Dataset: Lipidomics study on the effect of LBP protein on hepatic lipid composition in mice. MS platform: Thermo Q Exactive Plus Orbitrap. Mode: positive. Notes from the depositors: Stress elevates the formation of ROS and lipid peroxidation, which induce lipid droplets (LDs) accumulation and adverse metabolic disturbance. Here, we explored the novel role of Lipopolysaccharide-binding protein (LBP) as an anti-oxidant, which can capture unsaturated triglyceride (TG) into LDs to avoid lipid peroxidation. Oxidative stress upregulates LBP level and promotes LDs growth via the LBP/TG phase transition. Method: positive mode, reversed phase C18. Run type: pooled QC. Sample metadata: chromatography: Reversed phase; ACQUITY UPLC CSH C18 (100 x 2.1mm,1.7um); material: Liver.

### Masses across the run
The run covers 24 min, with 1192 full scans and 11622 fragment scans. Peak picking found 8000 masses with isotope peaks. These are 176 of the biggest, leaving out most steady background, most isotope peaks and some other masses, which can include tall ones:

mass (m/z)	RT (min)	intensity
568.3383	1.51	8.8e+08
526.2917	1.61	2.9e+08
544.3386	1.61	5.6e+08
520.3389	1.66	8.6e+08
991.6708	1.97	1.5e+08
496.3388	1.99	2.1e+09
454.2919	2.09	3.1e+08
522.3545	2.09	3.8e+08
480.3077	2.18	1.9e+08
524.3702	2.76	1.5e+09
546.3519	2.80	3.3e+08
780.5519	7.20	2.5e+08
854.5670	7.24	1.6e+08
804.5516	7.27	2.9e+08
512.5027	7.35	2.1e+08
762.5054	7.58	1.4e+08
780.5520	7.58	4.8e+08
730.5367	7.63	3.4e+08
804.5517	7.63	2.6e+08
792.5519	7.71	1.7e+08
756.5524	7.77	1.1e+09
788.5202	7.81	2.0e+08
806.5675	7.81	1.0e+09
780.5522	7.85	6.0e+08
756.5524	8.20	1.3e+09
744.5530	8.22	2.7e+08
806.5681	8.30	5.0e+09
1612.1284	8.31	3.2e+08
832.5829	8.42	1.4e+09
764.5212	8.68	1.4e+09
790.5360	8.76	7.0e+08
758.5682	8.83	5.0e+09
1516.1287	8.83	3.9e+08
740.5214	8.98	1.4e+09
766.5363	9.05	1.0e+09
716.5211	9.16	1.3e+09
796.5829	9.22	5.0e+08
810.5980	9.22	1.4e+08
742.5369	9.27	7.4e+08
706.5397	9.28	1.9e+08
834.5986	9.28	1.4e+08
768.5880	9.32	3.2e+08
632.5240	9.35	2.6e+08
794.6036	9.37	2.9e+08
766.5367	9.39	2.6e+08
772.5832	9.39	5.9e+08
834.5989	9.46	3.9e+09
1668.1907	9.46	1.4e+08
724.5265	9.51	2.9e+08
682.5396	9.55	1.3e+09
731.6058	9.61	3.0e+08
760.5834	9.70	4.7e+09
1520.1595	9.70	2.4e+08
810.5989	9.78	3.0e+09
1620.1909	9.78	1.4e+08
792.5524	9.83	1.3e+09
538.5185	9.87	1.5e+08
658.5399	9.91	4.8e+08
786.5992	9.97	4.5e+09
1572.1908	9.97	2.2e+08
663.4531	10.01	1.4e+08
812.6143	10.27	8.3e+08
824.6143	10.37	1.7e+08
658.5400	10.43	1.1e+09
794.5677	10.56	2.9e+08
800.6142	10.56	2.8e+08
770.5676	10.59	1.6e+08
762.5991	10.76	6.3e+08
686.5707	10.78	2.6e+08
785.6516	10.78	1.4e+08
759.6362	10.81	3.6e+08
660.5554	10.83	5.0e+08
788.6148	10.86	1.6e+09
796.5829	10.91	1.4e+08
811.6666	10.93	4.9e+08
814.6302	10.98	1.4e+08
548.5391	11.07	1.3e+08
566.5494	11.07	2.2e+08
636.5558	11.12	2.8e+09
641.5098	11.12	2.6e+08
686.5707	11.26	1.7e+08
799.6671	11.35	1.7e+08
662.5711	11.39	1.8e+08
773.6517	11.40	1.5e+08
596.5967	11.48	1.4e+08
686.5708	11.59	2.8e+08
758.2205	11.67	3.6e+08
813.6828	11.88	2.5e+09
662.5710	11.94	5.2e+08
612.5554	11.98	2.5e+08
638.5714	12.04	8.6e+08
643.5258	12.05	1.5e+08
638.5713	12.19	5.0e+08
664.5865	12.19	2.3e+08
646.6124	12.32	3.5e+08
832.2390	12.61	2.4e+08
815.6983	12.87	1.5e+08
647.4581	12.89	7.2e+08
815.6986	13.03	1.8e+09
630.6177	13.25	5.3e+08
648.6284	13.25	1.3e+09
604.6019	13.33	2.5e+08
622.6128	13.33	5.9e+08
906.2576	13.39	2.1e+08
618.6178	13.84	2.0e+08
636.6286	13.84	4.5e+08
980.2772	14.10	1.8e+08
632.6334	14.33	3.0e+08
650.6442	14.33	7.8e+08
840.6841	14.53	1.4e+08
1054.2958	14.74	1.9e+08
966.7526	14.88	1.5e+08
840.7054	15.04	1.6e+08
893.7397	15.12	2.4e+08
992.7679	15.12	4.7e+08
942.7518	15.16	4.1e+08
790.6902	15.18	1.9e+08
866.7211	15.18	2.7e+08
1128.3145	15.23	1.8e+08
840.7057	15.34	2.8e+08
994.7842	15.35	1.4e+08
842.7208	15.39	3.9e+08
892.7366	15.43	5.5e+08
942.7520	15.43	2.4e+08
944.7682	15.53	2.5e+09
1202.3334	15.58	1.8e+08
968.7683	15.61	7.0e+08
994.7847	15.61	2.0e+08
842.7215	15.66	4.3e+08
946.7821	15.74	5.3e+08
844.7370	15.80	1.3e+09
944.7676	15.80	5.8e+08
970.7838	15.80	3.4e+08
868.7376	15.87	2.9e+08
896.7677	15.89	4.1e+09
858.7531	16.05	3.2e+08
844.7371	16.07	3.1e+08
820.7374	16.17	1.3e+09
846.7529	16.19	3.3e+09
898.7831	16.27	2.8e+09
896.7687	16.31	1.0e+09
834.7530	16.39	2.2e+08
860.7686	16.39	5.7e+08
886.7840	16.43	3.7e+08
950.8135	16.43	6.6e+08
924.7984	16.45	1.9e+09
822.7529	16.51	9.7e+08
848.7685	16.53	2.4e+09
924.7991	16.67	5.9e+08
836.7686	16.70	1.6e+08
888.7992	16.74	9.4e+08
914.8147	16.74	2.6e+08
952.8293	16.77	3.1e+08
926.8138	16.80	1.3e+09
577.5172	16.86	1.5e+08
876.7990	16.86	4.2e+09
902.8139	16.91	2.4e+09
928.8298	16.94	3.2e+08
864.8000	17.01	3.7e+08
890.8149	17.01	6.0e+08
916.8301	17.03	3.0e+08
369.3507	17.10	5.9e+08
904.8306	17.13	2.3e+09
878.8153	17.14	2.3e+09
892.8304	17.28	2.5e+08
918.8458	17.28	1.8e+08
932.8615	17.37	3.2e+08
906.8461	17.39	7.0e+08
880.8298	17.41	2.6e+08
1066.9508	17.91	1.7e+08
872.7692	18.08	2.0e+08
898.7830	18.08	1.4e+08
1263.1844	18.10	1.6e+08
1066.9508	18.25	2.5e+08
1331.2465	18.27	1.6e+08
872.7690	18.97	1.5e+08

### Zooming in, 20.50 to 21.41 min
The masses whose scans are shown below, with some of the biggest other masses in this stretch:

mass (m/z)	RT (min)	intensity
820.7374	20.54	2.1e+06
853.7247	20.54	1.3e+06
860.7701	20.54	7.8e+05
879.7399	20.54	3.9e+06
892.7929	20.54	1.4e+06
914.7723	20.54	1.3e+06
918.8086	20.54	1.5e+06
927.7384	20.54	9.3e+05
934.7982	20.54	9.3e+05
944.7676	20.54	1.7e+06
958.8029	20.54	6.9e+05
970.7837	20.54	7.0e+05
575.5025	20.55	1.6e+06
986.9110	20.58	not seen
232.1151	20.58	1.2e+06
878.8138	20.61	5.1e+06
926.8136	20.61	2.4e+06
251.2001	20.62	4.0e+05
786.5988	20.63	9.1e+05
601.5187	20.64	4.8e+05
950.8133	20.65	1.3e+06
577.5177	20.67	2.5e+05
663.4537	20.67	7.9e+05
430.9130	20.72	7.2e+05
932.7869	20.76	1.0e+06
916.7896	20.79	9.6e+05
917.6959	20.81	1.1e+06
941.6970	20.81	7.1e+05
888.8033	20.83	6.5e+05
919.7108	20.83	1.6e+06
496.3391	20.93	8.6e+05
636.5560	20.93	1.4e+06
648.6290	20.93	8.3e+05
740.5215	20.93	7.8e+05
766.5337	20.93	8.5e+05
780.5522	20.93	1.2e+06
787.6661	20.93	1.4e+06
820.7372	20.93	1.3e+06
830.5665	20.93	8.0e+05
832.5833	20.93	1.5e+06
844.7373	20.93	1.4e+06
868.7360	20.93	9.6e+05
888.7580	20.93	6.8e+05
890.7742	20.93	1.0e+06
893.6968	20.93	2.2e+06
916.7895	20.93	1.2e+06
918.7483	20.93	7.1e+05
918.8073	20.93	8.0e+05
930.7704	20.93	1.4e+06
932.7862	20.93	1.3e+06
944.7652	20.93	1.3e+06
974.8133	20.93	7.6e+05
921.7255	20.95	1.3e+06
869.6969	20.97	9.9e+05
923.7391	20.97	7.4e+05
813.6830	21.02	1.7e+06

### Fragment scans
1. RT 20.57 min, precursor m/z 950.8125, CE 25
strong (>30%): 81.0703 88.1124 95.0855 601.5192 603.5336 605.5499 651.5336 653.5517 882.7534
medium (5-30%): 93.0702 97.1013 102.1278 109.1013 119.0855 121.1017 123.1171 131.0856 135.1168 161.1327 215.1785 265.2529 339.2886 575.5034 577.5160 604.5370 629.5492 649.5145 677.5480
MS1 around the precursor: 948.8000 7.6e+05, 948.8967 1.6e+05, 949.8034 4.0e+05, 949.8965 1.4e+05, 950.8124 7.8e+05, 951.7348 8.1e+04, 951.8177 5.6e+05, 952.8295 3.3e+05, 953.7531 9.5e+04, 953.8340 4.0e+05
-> Composition C61H108NO6+; not identified further. Likely class: Glycerolipids.
Annotated peaks:
81.0703 = C6H9+
93.0702 = C7H9+
95.0855 = C7H11+
97.1013 = C7H13+
109.1013 = C8H13+
119.0855 = C9H11+
121.1017 = C9H13+
123.1171 = C9H15+
131.0856 = C10H11+
135.1168 = C10H15+
161.1327 = C12H17+
265.2529 = C18H33O+
339.2886 = C21H39O3+
575.5034 = C37H67O4+
601.5192 = C39H69O4+
603.5336 = C39H71O4+
605.5499 = C39H73O4+
629.5492 = C41H73O4+
651.5336 = C43H71O4+
653.5517 = C43H73O4+
882.7534 = C56H100NO6+ loss of C5H8

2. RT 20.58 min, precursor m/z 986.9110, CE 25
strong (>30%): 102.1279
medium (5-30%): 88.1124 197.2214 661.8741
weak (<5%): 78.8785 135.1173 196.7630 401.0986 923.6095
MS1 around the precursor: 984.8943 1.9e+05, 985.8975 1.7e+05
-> Small ions: 102.1279 C6H16N+, 88.1124 C5H14N+. Formula: undetermined. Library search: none.

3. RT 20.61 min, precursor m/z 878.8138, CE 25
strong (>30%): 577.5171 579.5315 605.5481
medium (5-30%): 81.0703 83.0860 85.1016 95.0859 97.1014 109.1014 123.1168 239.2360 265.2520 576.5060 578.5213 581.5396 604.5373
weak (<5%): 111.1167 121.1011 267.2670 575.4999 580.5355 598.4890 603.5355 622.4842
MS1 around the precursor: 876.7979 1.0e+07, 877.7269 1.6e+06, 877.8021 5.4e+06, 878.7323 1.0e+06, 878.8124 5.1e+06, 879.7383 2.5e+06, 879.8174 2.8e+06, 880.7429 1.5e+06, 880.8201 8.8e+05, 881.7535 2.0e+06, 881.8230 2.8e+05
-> Level 3: TG 52:1 | C55H104O6 | [M+NH4]+. Sum composition; the individual chains are not resolved.
Annotated peaks:
81.0703 = C6H9+
83.0860 = C6H11+
85.1016 = C6H13+
95.0859 = C7H11+
97.1014 = C7H13+
109.1014 = C8H13+
123.1168 = C9H15+
265.2520 = C18H33O+

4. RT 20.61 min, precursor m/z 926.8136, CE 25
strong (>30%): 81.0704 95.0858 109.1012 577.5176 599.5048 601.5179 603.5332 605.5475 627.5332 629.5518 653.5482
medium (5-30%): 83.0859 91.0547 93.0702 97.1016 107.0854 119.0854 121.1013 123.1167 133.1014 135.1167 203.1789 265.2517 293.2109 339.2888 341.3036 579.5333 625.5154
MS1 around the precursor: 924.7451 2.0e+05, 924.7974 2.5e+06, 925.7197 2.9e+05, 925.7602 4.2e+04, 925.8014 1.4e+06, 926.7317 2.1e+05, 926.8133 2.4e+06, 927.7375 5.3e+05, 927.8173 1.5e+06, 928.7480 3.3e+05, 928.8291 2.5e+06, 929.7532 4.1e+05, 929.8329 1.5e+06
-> Composition C57H109NNaO6+; not identified further. This ion alone may not settle the call.
Annotated peaks:
81.0704 = C6H9+
83.0859 = C6H11+
91.0547 = C7H7+
93.0702 = C7H9+
95.0858 = C7H11+
97.1016 = C7H13+
107.0854 = C8H11+
109.1012 = C8H13+
119.0854 = C9H11+
121.1013 = C9H13+
123.1167 = C9H15+
133.1014 = C10H13+
135.1167 = C10H15+
203.1789 = C15H23+
265.2517 = C16H34NaO+
293.2109 = C18H29O3+
599.5048 = C37H68NaO4+
605.5475 = C37H74NaO4+
625.5154 = C39H70NaO4+
627.5332 = C39H72NaO4+
653.5482 = C41H74NaO4+

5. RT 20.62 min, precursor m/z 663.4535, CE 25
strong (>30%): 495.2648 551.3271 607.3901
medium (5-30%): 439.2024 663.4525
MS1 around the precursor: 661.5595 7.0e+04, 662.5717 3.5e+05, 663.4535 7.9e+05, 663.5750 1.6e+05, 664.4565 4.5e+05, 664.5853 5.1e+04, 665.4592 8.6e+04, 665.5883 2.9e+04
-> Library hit: Tris(2,4-di-tert-butylphenyl)phosphate; C42H63O4P; [M+H]+; CC(C)(C)c1ccc(OP(=O)(Oc2ccc(C(C)(C)C)cc2C(C)(C)C)Oc2ccc(C(C)(C)C)cc2C(C)(C)C)c(C(C)(C)C)c1. Class: Organic acids and derivatives / Organic phosphoric acids and derivatives.
Annotated peaks:
439.2024 = C26H32O4P+
495.2648 = C30H40O4P+
551.3271 = C34H48O4P+
607.3901 = C38H56O4P+ loss of C4H8
663.4525 = C42H64O4P+ (precursor)

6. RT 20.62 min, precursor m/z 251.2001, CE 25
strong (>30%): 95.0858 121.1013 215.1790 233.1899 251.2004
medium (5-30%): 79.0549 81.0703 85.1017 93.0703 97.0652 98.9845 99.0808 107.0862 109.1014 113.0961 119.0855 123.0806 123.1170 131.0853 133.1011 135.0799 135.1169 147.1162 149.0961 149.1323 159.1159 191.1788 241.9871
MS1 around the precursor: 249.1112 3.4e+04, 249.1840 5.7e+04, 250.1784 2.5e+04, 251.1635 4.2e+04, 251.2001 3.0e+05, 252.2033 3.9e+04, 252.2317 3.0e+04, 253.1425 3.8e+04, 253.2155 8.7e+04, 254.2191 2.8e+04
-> Composition C16H27O2+; not identified further.
Annotated peaks:
79.0549 = C6H7+
81.0703 = C6H9+
85.1017 = C6H13+
93.0703 = C7H9+
95.0858 = C7H11+
97.0652 = C6H9O+
99.0808 = C6H11O+
107.0862 = C8H11+
109.1014 = C8H13+
113.0961 = C7H13O+
119.0855 = C9H11+
121.1013 = C9H13+
123.0806 = C8H11O+
123.1170 = C9H15+
131.0853 = C10H11+
133.1011 = C10H13+
135.0799 = C9H11O+
135.1169 = C10H15+
147.1162 = C11H15+
149.0961 = C10H13O+
149.1323 = C11H17+
191.1788 = C14H23+ loss of C2H4O2
215.1790 = C16H23+ loss of 2 H2O
233.1899 = C16H25O+ loss of H2O
251.2004 = C16H27O2+ (precursor)

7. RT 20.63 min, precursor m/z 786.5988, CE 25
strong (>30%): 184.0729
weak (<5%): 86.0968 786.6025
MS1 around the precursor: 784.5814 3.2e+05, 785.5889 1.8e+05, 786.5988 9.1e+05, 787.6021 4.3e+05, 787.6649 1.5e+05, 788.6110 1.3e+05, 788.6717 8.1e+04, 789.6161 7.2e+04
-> PC 36:2, C44H84NO8P, [M+H]+; phosphatidylcholine by its class-specific fragments. Only the total of carbons and double bonds is known.
Annotated peaks:
86.0968 = C5H12N+
184.0729 = C5H15NO4P+
786.6025 = C44H85NO8P+ (precursor)

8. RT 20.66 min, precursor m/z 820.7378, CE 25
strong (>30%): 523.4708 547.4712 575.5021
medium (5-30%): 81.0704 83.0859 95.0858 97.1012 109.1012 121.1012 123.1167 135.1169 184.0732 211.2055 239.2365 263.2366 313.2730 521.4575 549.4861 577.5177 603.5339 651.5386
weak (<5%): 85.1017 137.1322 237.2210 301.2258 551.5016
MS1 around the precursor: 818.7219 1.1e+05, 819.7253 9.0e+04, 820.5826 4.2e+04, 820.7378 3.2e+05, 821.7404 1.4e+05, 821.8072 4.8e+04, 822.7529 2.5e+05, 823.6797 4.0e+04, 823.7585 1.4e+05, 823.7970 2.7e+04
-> Lipid: TG 48:2 (C51H94O6, [M+NH4]+).
Annotated peaks:
81.0704 = C6H9+
83.0859 = C6H11+
85.1017 = C6H13+
95.0858 = C7H11+
97.1012 = C7H13+
109.1012 = C8H13+
121.1012 = C9H13+
123.1167 = C9H15+
135.1169 = C10H15+
137.1322 = C10H17+
211.2055 = C14H27O+
239.2365 = C16H31O+
263.2366 = C18H31O+
313.2730 = C19H37O3+
521.4575 = C33H61O4+
523.4708 = C33H63O4+
547.4712 = C35H63O4+
575.5021 = C37H67O4+
577.5177 = C37H69O4+
603.5339 = C39H71O4+

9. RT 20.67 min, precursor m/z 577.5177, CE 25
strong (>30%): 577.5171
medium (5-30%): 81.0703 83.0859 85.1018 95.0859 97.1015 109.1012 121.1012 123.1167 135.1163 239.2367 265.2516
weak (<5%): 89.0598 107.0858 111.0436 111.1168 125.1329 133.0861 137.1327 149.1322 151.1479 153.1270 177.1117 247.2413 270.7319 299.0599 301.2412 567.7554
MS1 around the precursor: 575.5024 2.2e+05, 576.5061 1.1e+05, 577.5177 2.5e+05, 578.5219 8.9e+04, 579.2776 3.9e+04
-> Composition C37H69O4+; not identified further. Likely class: Glycerolipids.
Annotated peaks:
81.0703 = C6H9+
83.0859 = C6H11+
85.1018 = C6H13+
95.0859 = C7H11+
97.1015 = C7H13+
107.0858 = C8H11+
109.1012 = C8H13+
111.0436 = C6H7O2+
111.1168 = C8H15+
121.1012 = C9H13+
123.1167 = C9H15+
125.1329 = C9H17+
135.1163 = C10H15+
137.1327 = C10H17+
149.1322 = C11H17+
151.1479 = C11H19+
153.1270 = C10H17O+
239.2367 = C16H31O+
577.5171 = C37H69O4+ (precursor)

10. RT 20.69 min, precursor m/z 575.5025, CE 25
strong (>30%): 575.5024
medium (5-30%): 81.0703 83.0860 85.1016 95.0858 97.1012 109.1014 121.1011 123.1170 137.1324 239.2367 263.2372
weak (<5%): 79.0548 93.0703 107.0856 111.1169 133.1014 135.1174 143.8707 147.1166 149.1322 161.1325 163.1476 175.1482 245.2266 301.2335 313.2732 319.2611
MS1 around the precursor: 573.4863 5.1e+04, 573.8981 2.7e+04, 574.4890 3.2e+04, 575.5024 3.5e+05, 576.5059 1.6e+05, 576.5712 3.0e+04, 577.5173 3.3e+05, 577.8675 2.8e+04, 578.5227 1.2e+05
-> Composition C37H67O4+; not identified further. Likely class: Glycerolipids.
Annotated peaks:
79.0548 = C6H7+
81.0703 = C6H9+
83.0860 = C6H11+
85.1016 = C6H13+
93.0703 = C7H9+
95.0858 = C7H11+
97.1012 = C7H13+
107.0856 = C8H11+
109.1014 = C8H13+
111.1169 = C8H15+
121.1011 = C9H13+
123.1170 = C9H15+
133.1014 = C10H13+
135.1174 = C10H15+
137.1324 = C10H17+
147.1166 = C11H15+
149.1322 = C11H17+
161.1325 = C12H17+
163.1476 = C12H19+
175.1482 = C13H19+
239.2367 = C16H31O+
245.2266 = C18H29+
263.2372 = C18H31O+
313.2732 = C19H37O3+
575.5024 = C37H67O4+ (precursor)

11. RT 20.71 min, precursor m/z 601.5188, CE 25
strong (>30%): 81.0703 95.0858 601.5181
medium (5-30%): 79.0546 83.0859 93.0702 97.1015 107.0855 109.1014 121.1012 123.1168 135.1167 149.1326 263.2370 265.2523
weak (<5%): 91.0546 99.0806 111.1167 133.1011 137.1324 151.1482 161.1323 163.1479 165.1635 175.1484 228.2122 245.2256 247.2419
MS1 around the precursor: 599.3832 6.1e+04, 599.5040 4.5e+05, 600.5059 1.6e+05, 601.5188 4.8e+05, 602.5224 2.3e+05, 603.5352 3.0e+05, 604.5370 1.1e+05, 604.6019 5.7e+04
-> Composition C39H69O4+; not identified further. Likely class: Glycerolipids.
Annotated peaks:
79.0546 = C6H7+
81.0703 = C6H9+
83.0859 = C6H11+
91.0546 = C7H7+
93.0702 = C7H9+
95.0858 = C7H11+
97.1015 = C7H13+
99.0806 = C6H11O+
107.0855 = C8H11+
109.1014 = C8H13+
111.1167 = C8H15+
121.1012 = C9H13+
123.1168 = C9H15+
133.1011 = C10H13+
135.1167 = C10H15+
137.1324 = C10H17+
149.1326 = C11H17+
151.1482 = C11H19+
161.1323 = C12H17+
163.1479 = C12H19+
165.1635 = C12H21+
175.1484 = C13H19+
247.2419 = C18H31+
263.2370 = C18H31O+
265.2523 = C18H33O+
601.5181 = C39H69O4+ (precursor)

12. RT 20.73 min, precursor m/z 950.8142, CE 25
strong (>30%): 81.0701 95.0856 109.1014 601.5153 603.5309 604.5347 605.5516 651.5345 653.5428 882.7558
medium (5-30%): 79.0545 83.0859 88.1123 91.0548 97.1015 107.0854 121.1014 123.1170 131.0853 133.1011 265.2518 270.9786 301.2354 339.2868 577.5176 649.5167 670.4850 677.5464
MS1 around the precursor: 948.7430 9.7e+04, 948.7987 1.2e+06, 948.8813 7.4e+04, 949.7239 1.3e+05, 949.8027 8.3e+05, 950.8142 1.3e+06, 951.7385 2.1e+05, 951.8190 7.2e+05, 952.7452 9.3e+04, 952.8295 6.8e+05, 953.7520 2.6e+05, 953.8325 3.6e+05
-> Composition C59H109NNaO6+; not identified further. This ion alone may not settle the call.
Annotated peaks:
79.0545 = C6H7+
81.0701 = C6H9+
83.0859 = C6H11+
88.1123 = C5H14N+
91.0548 = C7H7+
95.0856 = C7H11+
97.1015 = C7H13+
107.0854 = C8H11+
109.1014 = C8H13+
121.1014 = C9H13+
123.1170 = C9H15+
131.0853 = C10H11+
133.1011 = C10H13+
265.2518 = C16H34NaO+
339.2868 = C19H40NaO3+
601.5153 = C37H70NaO4+
603.5309 = C37H72NaO4+
649.5167 = C41H70NaO4+
651.5345 = C41H72NaO4+
677.5464 = C43H74NaO4+

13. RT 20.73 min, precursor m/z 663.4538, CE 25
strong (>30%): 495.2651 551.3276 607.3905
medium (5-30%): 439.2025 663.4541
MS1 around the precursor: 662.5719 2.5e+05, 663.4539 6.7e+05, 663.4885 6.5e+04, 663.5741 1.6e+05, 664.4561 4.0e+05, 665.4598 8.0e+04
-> [M+H]+, C42H63O4P, CC(C)(C)c1ccc(OP(=O)(Oc2ccc(C(C)(C)C)cc2C(C)(C)C)Oc2ccc(C(C)(C)C)cc2C(C)(C)C)c(C(C)(C)C)c1, Tris(2,4-di-tert-butylphenyl)phosphate [level 2]. Compound class: Organic acids and derivatives > Organic phosphoric acids and derivatives.
Annotated peaks:
439.2025 = C26H32O4P+
495.2651 = C30H40O4P+
551.3276 = C34H48O4P+
607.3905 = C38H56O4P+ loss of C4H8
663.4541 = C42H64O4P+ (precursor)

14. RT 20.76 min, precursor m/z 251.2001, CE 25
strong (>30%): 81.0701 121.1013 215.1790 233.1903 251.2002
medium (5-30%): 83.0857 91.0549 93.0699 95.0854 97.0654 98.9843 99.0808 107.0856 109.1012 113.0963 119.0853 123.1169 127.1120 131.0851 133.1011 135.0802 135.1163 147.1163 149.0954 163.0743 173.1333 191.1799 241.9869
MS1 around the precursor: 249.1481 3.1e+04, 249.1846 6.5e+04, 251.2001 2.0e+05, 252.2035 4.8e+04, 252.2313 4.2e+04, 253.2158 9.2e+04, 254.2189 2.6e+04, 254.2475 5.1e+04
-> Composition C16H27O2+; not identified further.
Annotated peaks:
81.0701 = C6H9+
83.0857 = C6H11+
91.0549 = C7H7+
93.0699 = C7H9+
95.0854 = C7H11+
97.0654 = C6H9O+
99.0808 = C6H11O+
107.0856 = C8H11+
109.1012 = C8H13+
113.0963 = C7H13O+
119.0853 = C9H11+
121.1013 = C9H13+
123.1169 = C9H15+
127.1120 = C8H15O+
131.0851 = C10H11+
133.1011 = C10H13+
135.0802 = C9H11O+
135.1163 = C10H15+
147.1163 = C11H15+
149.0954 = C10H13O+
173.1333 = C13H17+
191.1799 = C14H23+ loss of C2H4O2
215.1790 = C16H23+ loss of 2 H2O
233.1903 = C16H25O+ loss of H2O
251.2002 = C16H27O2+ (precursor)

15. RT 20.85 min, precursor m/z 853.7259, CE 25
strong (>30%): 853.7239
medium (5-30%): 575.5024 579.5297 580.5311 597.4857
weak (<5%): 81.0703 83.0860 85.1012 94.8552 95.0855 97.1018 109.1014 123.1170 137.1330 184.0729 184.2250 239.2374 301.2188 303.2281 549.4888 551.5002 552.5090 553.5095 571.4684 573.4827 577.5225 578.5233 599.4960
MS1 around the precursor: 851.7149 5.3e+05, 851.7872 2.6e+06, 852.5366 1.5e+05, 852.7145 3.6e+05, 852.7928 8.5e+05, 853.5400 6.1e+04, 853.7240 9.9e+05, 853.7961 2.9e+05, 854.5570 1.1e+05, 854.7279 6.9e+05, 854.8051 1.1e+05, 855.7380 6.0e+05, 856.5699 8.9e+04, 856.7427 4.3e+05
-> Small ions: 137.1330 C10H17+, 123.1170 C9H15+, 109.1014 C8H13+, 97.1018 C7H13+, 95.0855 C7H11+, 85.1012 C6H13+, 83.0860 C6H11+, 81.0703 C6H9+. Formula: undetermined. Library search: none.

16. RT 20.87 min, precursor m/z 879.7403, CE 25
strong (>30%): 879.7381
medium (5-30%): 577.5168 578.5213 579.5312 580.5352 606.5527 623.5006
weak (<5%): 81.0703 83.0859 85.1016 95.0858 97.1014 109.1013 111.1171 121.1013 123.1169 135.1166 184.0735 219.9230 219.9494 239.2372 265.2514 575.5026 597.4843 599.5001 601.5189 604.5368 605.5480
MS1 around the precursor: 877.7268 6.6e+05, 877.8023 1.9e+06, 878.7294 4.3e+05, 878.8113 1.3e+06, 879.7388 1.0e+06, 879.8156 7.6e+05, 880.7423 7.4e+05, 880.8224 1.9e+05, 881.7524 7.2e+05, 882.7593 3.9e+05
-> Composition C55H100NaO6+; not identified further. Likely class: Glycerolipids. This scan alone may not settle the call.
Annotated peaks:
81.0703 = C6H9+
83.0859 = C6H11+
85.1016 = C6H13+
95.0858 = C7H11+
97.1014 = C7H13+
109.1013 = C8H13+
111.1171 = C8H15+
121.1013 = C9H13+
123.1169 = C9H15+
135.1166 = C10H15+
239.2372 = C16H31O+
265.2514 = C16H34NaO+
577.5168 = C35H70NaO4+
579.5312 = C35H72NaO4+
597.4843 = C37H66NaO4+
599.5001 = C37H68NaO4+
605.5480 = C37H74NaO4+
623.5006 = C39H68NaO4+
879.7381 = C55H100NaO6+ (precursor)

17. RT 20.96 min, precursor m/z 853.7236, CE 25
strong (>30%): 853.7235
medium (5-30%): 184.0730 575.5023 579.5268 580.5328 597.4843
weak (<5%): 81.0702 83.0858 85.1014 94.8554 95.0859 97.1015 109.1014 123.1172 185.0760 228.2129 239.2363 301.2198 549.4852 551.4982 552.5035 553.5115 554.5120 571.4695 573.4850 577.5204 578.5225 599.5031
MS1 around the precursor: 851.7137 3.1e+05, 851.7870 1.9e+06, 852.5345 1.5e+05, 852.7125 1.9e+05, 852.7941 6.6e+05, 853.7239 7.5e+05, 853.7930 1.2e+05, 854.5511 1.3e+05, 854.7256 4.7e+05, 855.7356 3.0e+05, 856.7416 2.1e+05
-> Small ions: 123.1172 C9H15+, 109.1014 C8H13+, 97.1015 C7H13+, 95.0859 C7H11+, 85.1014 C6H13+, 83.0858 C6H11+, 81.0702 C6H9+. Formula: undetermined. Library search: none.

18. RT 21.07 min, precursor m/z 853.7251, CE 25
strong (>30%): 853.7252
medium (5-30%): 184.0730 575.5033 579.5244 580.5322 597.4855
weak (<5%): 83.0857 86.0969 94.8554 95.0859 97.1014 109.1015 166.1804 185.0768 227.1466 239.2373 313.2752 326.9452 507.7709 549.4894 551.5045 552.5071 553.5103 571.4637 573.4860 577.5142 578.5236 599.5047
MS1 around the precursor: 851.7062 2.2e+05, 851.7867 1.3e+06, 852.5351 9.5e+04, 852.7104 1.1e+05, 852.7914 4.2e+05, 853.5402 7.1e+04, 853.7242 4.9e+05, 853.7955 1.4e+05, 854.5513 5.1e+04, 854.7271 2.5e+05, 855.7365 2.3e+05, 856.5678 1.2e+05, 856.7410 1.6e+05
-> Small ions: 109.1015 C8H13+, 97.1014 C7H13+, 95.0859 C7H11+, 86.0969 C5H12N+, 83.0857 C6H11+. Formula: undetermined. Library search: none.

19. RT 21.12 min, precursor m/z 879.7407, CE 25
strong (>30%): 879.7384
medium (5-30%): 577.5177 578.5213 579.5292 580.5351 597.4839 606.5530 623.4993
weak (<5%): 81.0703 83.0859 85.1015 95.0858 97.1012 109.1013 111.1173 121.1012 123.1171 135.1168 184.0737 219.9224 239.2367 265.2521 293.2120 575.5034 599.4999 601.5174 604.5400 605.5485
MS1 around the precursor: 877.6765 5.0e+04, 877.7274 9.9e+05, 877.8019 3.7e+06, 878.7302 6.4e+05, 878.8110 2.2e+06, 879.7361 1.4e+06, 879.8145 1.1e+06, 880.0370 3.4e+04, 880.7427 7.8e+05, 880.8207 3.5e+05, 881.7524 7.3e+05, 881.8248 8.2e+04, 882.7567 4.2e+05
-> Composition C55H100NaO6+; not identified further. Likely class: Glycerolipids. This scan alone may not settle the call.
Annotated peaks:
81.0703 = C6H9+
83.0859 = C6H11+
85.1015 = C6H13+
95.0858 = C7H11+
97.1012 = C7H13+
109.1013 = C8H13+
111.1173 = C8H15+
121.1012 = C9H13+
123.1171 = C9H15+
135.1168 = C10H15+
239.2367 = C16H31O+
265.2521 = C18H33O+
293.2120 = C18H29O3+
597.4839 = C37H66NaO4+
599.4999 = C37H68NaO4+
605.5485 = C37H74NaO4+
623.4993 = C39H68NaO4+
879.7384 = C55H100NaO6+ (precursor)

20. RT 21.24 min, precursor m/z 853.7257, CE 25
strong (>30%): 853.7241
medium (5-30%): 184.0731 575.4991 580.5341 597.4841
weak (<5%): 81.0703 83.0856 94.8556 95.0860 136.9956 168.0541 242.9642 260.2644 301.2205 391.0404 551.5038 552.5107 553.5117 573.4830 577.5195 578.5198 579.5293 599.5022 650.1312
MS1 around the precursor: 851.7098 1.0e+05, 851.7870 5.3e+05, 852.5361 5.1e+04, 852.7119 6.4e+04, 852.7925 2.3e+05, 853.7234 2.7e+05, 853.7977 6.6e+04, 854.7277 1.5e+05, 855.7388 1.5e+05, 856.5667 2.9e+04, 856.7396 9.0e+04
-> Small ions: 95.0860 C7H11+, 83.0856 C6H11+, 81.0703 C6H9+. Formula: undetermined. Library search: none.

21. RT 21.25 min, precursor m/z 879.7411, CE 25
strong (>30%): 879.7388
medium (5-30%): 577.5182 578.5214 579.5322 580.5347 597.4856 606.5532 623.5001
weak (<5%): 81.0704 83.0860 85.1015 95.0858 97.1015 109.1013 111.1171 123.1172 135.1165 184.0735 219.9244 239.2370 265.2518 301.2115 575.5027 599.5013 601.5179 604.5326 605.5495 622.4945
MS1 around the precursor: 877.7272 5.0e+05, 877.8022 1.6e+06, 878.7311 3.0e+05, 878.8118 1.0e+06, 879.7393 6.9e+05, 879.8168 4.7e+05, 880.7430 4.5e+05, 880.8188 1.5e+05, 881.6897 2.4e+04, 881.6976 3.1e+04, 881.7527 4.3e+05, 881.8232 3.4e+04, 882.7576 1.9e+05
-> Composition C55H100NaO6+; not identified further. Likely class: Glycerolipids. This scan alone may not settle the call.
Annotated peaks:
81.0704 = C6H9+
83.0860 = C6H11+
85.1015 = C6H13+
95.0858 = C7H11+
97.1015 = C7H13+
109.1013 = C8H13+
111.1171 = C8H15+
123.1172 = C9H15+
135.1165 = C10H15+
239.2370 = C16H31O+
265.2518 = C16H34NaO+
579.5322 = C35H72NaO4+
597.4856 = C37H66NaO4+
599.5013 = C37H68NaO4+
623.5001 = C39H68NaO4+
879.7388 = C55H100NaO6+ (precursor)

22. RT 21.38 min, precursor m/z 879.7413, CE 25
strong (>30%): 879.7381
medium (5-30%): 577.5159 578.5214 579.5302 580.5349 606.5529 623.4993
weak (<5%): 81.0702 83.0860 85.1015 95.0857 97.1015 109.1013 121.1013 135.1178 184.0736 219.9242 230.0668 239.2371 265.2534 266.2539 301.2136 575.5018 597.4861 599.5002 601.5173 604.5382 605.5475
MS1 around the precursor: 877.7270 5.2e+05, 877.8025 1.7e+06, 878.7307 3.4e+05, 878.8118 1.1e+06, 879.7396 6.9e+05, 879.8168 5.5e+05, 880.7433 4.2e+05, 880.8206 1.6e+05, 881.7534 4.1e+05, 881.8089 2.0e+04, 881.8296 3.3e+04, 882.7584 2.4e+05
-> Composition C55H100NaO6+; not identified further. Likely class: Glycerolipids. This scan alone may not settle the call.
Annotated peaks:
81.0702 = C6H9+
83.0860 = C6H11+
85.1015 = C6H13+
95.0857 = C7H11+
97.1015 = C7H13+
109.1013 = C8H13+
121.1013 = C9H13+
135.1178 = C10H15+
239.2371 = C16H31O+
265.2534 = C18H33O+
301.2136 = C18H30NaO2+
575.5018 = C35H68NaO4+
577.5159 = C35H70NaO4+
599.5002 = C37H68NaO4+
601.5173 = C37H70NaO4+
605.5475 = C37H74NaO4+
623.4993 = C39H68NaO4+
879.7381 = C55H100NaO6+ (precursor)

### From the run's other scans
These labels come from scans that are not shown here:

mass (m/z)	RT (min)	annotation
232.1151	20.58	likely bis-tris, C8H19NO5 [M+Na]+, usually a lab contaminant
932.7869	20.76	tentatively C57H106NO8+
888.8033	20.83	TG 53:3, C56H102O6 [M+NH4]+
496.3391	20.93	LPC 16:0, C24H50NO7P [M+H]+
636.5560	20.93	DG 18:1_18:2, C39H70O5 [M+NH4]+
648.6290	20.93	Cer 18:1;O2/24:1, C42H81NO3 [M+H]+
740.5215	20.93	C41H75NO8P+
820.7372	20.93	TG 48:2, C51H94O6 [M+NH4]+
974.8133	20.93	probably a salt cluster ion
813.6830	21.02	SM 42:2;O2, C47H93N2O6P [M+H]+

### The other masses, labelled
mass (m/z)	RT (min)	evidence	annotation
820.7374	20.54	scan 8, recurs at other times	TG 48:2, C51H94O6 [M+NH4]+ (perhaps background, or a peak's tail)
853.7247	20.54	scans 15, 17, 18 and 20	unknown
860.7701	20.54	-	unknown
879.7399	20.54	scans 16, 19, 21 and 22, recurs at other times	probably C55H100NaO6+ (perhaps background, or a peak's tail)
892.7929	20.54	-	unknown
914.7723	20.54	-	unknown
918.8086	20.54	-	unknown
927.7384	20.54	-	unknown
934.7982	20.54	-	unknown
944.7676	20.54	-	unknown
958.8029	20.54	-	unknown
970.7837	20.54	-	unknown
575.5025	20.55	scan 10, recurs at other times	C37H67O4+ (perhaps background, or a peak's tail)
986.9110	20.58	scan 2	unknown
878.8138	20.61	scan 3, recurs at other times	TG 52:1, C55H104O6 [M+NH4]+ (perhaps background, or a peak's tail)
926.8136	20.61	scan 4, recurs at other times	probably C57H109NNaO6+ (perhaps background, or a peak's tail)
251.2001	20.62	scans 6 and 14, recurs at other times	C16H27O2+ (perhaps background, or a peak's tail)
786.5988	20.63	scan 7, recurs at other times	PC 36:2, C44H84NO8P [M+H]+ (perhaps background, or a peak's tail)
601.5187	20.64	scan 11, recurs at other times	C39H69O4+ (perhaps background, or a peak's tail)
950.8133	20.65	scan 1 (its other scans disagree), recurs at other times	C61H108NO6+ (perhaps background, or a peak's tail)
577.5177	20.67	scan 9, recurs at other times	C37H69O4+ (perhaps background, or a peak's tail)
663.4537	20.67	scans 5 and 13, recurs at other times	putatively Tris(2,4-di-tert-butylphenyl)phosphate, C42H63O4P [M+H]+, usually a lab contaminant (perhaps background, or a peak's tail)
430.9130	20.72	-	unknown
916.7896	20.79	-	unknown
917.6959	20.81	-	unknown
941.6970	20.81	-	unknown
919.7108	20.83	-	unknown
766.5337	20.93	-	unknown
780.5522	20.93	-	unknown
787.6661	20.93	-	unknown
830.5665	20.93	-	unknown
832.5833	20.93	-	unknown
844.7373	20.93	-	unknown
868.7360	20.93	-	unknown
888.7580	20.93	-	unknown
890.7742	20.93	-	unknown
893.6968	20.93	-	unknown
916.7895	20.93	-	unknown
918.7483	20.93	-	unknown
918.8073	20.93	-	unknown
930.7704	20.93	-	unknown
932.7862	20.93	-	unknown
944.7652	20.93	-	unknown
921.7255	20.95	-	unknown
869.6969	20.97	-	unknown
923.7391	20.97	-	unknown